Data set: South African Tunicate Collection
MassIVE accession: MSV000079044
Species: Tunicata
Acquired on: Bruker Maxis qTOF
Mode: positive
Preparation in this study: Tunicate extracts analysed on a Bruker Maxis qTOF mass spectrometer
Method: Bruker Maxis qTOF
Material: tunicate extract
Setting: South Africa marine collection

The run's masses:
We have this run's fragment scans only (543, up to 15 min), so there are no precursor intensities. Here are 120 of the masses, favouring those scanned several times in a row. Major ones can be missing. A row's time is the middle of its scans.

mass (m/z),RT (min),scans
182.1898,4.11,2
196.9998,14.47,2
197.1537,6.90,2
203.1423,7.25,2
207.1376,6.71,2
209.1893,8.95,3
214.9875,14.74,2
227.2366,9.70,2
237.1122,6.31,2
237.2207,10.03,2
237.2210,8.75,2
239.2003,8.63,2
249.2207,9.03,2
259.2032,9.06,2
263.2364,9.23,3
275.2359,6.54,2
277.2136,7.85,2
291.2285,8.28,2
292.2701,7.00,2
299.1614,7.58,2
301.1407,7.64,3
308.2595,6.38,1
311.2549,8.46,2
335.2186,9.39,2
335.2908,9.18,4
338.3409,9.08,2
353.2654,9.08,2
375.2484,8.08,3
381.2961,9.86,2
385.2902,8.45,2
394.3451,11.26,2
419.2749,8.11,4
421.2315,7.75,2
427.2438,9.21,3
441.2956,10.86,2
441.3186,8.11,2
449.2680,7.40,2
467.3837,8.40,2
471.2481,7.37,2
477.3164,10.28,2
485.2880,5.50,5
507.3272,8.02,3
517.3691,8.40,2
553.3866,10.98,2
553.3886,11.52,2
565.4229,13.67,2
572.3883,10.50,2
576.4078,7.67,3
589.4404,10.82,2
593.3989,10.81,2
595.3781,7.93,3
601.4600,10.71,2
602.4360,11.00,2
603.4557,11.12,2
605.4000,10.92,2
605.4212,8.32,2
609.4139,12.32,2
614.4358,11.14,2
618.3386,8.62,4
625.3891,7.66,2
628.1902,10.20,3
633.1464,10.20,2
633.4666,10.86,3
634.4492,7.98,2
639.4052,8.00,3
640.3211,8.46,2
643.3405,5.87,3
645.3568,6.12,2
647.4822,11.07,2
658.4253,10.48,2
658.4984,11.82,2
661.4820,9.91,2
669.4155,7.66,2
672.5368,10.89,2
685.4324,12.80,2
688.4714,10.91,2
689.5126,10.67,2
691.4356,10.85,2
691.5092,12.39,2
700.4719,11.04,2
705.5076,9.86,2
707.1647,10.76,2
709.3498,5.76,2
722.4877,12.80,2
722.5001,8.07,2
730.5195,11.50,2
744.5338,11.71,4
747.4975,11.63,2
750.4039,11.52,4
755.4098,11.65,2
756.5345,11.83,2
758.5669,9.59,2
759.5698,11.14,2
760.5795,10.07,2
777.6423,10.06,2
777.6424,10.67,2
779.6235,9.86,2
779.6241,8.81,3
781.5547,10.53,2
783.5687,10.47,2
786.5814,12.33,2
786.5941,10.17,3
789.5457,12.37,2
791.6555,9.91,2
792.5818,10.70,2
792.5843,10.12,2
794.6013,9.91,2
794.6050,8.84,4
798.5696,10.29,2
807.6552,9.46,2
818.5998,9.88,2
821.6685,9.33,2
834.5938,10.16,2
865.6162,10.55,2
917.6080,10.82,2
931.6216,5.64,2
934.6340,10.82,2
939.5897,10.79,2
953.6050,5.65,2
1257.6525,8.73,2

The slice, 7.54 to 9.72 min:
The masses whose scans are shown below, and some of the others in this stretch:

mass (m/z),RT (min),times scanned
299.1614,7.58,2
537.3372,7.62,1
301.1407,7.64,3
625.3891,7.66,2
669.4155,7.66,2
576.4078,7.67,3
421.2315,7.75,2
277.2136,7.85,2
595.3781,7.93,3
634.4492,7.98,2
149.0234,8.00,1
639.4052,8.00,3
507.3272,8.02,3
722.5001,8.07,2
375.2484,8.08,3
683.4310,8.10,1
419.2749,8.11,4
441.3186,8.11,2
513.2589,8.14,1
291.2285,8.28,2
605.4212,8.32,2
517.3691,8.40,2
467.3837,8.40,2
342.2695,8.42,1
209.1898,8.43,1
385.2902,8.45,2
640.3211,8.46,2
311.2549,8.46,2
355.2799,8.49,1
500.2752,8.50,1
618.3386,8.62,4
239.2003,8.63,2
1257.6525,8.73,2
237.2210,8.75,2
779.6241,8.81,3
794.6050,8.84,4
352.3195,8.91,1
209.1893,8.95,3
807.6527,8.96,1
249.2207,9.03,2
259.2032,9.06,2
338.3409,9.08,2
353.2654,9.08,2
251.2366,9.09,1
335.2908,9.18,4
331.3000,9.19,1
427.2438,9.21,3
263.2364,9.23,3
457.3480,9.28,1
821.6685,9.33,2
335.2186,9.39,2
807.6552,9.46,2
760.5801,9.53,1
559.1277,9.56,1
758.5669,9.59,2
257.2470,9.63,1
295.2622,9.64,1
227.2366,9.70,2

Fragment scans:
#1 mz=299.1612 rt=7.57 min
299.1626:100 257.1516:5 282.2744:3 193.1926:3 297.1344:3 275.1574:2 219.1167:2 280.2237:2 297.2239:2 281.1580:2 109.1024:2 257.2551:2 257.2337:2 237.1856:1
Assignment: Mass differences fit C2H2O to 257.1516. By mass alone: 109.1024 C8H13+.

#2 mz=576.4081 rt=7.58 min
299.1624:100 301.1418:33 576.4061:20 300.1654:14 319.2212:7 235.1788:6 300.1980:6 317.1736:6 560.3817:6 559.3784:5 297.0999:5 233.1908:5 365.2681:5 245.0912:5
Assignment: No annotation.

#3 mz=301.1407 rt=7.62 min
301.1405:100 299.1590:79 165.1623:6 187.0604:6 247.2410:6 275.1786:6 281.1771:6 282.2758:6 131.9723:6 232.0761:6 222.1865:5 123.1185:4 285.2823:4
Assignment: Ion formula probably C16H22NaO4+. A better scan would help confirm this.

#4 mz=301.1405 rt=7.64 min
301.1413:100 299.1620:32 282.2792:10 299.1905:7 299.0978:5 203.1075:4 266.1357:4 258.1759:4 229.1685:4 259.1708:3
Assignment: Ion formula probably C16H22NaO4+. A better scan would help confirm this.

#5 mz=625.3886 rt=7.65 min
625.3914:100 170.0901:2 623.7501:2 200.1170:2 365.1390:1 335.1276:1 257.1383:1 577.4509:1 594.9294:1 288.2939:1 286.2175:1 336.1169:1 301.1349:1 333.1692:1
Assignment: Ion formula probably C32H58NaO10+. Another ion of the same compound would help confirm this.

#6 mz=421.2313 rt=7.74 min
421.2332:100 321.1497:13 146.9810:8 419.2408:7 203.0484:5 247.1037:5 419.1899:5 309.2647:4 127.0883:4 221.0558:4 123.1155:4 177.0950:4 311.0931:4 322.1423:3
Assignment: Ion formula C18H39NaO7P+; adduct and structure open.

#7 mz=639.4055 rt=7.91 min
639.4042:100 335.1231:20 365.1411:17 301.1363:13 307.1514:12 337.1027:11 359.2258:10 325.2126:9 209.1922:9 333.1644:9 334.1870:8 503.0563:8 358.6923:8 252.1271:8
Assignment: Ion formula probably C33H60NaO10+. Another ion of the same compound would help confirm this.

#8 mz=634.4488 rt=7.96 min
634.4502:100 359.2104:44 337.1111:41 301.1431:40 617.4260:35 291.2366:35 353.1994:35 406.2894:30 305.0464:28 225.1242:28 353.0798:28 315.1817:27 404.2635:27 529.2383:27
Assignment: Ion formula probably C33H64NO10+. A better scan would help confirm this.

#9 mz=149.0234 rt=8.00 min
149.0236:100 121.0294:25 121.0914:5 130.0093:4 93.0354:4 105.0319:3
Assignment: Ion formula C8H5O3+; adduct and structure open. Confidence 1.00.
Peak assignments:
- m/z 149.0236 C8H5O3+ precursor
- m/z 121.0294 C7H5O2+ (loss of CO)

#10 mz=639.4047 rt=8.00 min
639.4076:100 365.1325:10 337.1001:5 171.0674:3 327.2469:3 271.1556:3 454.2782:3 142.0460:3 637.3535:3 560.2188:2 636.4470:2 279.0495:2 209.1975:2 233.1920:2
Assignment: Ion formula probably C33H60NaO10+. Another ion of the same compound would help confirm this.

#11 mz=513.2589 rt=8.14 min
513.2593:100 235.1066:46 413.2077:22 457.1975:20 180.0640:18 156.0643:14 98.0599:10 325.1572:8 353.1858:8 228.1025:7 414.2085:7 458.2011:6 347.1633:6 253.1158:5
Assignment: Mass differences fit C4H8 to 457.1975. Candidate ion formulas, none certain: C28H37N2O7+, score 0.09.

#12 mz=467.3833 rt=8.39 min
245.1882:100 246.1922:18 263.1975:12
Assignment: Ion formula probably C30H52NaO2+. Confidence 0.85.
Peak assignments:
- m/z 263.1975 C15H28NaO2+
- m/z 245.1882 C15H26NaO+

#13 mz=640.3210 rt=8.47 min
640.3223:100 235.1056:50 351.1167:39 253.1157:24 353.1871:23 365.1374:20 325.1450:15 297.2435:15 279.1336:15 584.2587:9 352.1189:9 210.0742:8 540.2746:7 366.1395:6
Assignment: Mass differences fit C4H8 to 584.2587. Candidate ion formulas, none certain: C32H51NO10P+, score 0.08.

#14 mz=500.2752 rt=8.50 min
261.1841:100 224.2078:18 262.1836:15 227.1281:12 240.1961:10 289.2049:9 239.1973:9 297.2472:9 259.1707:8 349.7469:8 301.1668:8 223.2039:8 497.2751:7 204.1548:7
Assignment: Candidate ion formulas, none certain: C23H44NNaO7P+, score 0.11.

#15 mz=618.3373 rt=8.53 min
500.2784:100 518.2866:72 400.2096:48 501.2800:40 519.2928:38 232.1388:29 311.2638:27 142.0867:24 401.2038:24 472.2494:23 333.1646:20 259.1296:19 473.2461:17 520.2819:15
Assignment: Candidate ion formulas, none certain: C30H53NO10P+, score 0.13.

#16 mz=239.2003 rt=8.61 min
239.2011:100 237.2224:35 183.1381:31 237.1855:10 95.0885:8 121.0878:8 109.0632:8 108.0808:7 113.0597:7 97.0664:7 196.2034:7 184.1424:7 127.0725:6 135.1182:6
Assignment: Ion formula C15H27O2+; adduct and structure open.

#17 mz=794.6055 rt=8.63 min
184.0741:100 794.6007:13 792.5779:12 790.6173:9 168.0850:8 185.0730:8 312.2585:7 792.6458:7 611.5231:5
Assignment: Level 3: PC O-38:5 | C46H84NO7P | [M+H]+. Only the total of carbons and double bonds is known.
Peak assignments:
- m/z 794.6007 C46H85NO7P+ precursor
- m/z 184.0741 C5H15NO4P+

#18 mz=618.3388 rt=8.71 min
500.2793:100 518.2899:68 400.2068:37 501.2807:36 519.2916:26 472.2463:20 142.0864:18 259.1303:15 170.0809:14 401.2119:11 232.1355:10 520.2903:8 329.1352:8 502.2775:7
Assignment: Candidate ion formulas, none certain: C30H53NO10P+, score 0.33.

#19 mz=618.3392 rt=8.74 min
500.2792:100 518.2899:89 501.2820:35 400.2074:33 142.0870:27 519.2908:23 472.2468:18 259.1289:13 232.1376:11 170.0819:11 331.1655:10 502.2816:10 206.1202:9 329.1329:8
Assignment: Candidate ion formulas, none certain: C30H53NO10P+, score 0.28.

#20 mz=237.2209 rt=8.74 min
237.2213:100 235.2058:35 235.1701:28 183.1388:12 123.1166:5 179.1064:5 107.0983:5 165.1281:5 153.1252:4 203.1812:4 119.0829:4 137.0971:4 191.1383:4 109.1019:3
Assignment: Ion C16H29O+, likely [M+H]+ of C16H28O; structure open.

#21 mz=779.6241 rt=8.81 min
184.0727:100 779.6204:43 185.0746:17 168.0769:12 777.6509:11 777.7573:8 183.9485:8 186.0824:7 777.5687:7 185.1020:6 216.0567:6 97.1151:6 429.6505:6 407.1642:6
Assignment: Ion formula probably C42H88N2O8P+. A better scan would help confirm this. Confidence 0.75.
Peak assignments:
- m/z 779.6204 C42H88N2O8P+ precursor
- m/z 184.0727 C5H15NO4P+

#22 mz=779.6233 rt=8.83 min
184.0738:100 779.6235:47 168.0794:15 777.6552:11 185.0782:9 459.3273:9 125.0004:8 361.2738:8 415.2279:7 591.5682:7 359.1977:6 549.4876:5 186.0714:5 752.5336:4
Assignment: Ion formula probably C42H88N2O8P+. A better scan would help confirm this. Confidence 0.58.
Peak assignments:
- m/z 779.6235 C42H88N2O8P+ precursor
- m/z 361.2738 C23H37O3+
- m/z 184.0738 C5H15NO4P+
- m/z 168.0794 C5H15NO3P+
- m/z 125.0004 C2H6O4P+

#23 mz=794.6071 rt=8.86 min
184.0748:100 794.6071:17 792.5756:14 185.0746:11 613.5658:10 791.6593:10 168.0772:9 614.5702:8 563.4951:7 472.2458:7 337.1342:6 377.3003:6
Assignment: Lipid: PC O-38:5 (C46H84NO7P, [M+H]+).
Peak assignments:
- m/z 794.6071 C46H85NO7P+ precursor
- m/z 472.2458 C23H39NO7P+

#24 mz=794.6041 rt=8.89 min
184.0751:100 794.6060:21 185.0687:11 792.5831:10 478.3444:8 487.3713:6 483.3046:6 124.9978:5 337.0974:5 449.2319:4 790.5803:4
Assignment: Lipid: PC O-38:5 (C46H84NO7P, [M+H]+).
Peak assignments:
- m/z 794.6060 C46H85NO7P+ precursor
- m/z 478.3444 C28H49NO3P+

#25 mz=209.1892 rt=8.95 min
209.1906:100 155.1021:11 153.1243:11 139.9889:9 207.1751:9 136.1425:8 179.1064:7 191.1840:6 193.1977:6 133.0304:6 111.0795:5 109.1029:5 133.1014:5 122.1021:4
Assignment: Ion formula probably C14H25O+.

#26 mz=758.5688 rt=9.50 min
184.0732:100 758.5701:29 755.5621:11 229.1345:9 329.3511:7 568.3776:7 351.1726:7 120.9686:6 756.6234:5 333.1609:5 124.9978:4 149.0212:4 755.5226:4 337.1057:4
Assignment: phosphatidylcholine; PC 34:2; C42H80NO8P; [M+H]+.
Peak assignments:
- m/z 758.5701 C42H81NO8P+ precursor
- m/z 333.1609 C19H26O3P+
- m/z 184.0732 C5H15NO4P+
- m/z 120.9686 C2H2O4P+

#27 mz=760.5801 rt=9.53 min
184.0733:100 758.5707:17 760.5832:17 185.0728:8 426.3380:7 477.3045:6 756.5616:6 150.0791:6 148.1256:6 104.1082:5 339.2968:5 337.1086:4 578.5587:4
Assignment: Fragments are those of a phosphatidylcholine. Mass fits PC 34:1, C42H82NO8P, as [M+H]+. Sum composition; the individual chains are not resolved.
Peak assignments:
- m/z 760.5832 C42H83NO8P+ precursor
- m/z 426.3380 C21H49NO5P+
- m/z 184.0733 C5H15NO4P+
- m/z 104.1082 C5H14NO+

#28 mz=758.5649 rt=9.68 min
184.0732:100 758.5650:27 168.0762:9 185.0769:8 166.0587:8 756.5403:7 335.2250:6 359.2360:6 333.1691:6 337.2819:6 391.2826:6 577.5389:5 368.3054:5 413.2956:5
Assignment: PC 34:2, C42H80NO8P, [M+H]+; phosphatidylcholine by its class-specific fragments. Sum composition; the individual chains are not resolved.
Peak assignments:
- m/z 758.5650 C42H81NO8P+ precursor
- m/z 577.5389 C41H69O+
- m/z 391.2826 C24H39O4+
- m/z 184.0732 C5H15NO4P+

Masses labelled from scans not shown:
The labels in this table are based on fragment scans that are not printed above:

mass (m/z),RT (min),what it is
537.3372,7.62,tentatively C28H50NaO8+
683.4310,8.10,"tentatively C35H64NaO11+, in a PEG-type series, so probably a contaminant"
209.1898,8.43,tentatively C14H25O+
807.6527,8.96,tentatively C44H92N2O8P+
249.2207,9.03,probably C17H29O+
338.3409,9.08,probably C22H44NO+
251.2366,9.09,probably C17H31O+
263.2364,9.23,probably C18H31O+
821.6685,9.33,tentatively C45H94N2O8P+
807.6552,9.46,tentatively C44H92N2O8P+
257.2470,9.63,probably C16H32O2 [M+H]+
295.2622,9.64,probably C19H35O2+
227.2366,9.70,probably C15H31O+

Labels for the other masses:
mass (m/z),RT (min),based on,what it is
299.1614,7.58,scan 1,unlabelled
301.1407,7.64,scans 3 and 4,tentatively C16H22NaO4+
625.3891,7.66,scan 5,tentatively C32H58NaO10+
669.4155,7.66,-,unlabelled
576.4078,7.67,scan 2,unlabelled
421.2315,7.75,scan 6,probably C18H39NaO7P+
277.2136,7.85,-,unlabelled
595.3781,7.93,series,"likely a PEG-type polymer or detergent, one of a series 44.026 Da apart in neutral mass"
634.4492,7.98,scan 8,tentatively C33H64NO10+
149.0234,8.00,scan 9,C8H5O3+
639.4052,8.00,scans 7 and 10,"tentatively C33H60NaO10+, in a PEG-type series, so probably a contaminant"
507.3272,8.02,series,"likely a PEG-type polymer or detergent, one of a series 44.026 Da apart in neutral mass"
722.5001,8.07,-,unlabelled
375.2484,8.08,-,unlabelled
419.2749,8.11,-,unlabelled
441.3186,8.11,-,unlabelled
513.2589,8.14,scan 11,unlabelled
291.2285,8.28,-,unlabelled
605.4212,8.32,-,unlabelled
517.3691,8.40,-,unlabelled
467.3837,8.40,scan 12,tentatively C30H52NaO2+
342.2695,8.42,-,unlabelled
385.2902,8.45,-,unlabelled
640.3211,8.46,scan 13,unlabelled
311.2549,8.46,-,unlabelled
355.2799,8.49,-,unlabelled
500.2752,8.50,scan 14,unlabelled
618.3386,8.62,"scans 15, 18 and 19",unlabelled
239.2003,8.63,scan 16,probably C15H27O2+
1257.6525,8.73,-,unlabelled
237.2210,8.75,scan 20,probably C16H28O [M+H]+
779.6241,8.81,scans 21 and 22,tentatively C42H88N2O8P+
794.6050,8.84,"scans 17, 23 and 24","PC O-38:5, C46H84NO7P [M+H]+"
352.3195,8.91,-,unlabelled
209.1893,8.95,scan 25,tentatively C14H25O+
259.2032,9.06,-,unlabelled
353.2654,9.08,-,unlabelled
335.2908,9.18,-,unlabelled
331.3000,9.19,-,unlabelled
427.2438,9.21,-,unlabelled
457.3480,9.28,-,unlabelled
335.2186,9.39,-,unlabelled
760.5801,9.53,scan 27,"PC 34:1, C42H82NO8P [M+H]+"
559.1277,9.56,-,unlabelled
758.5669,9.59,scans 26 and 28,"PC 34:2, C42H80NO8P [M+H]+"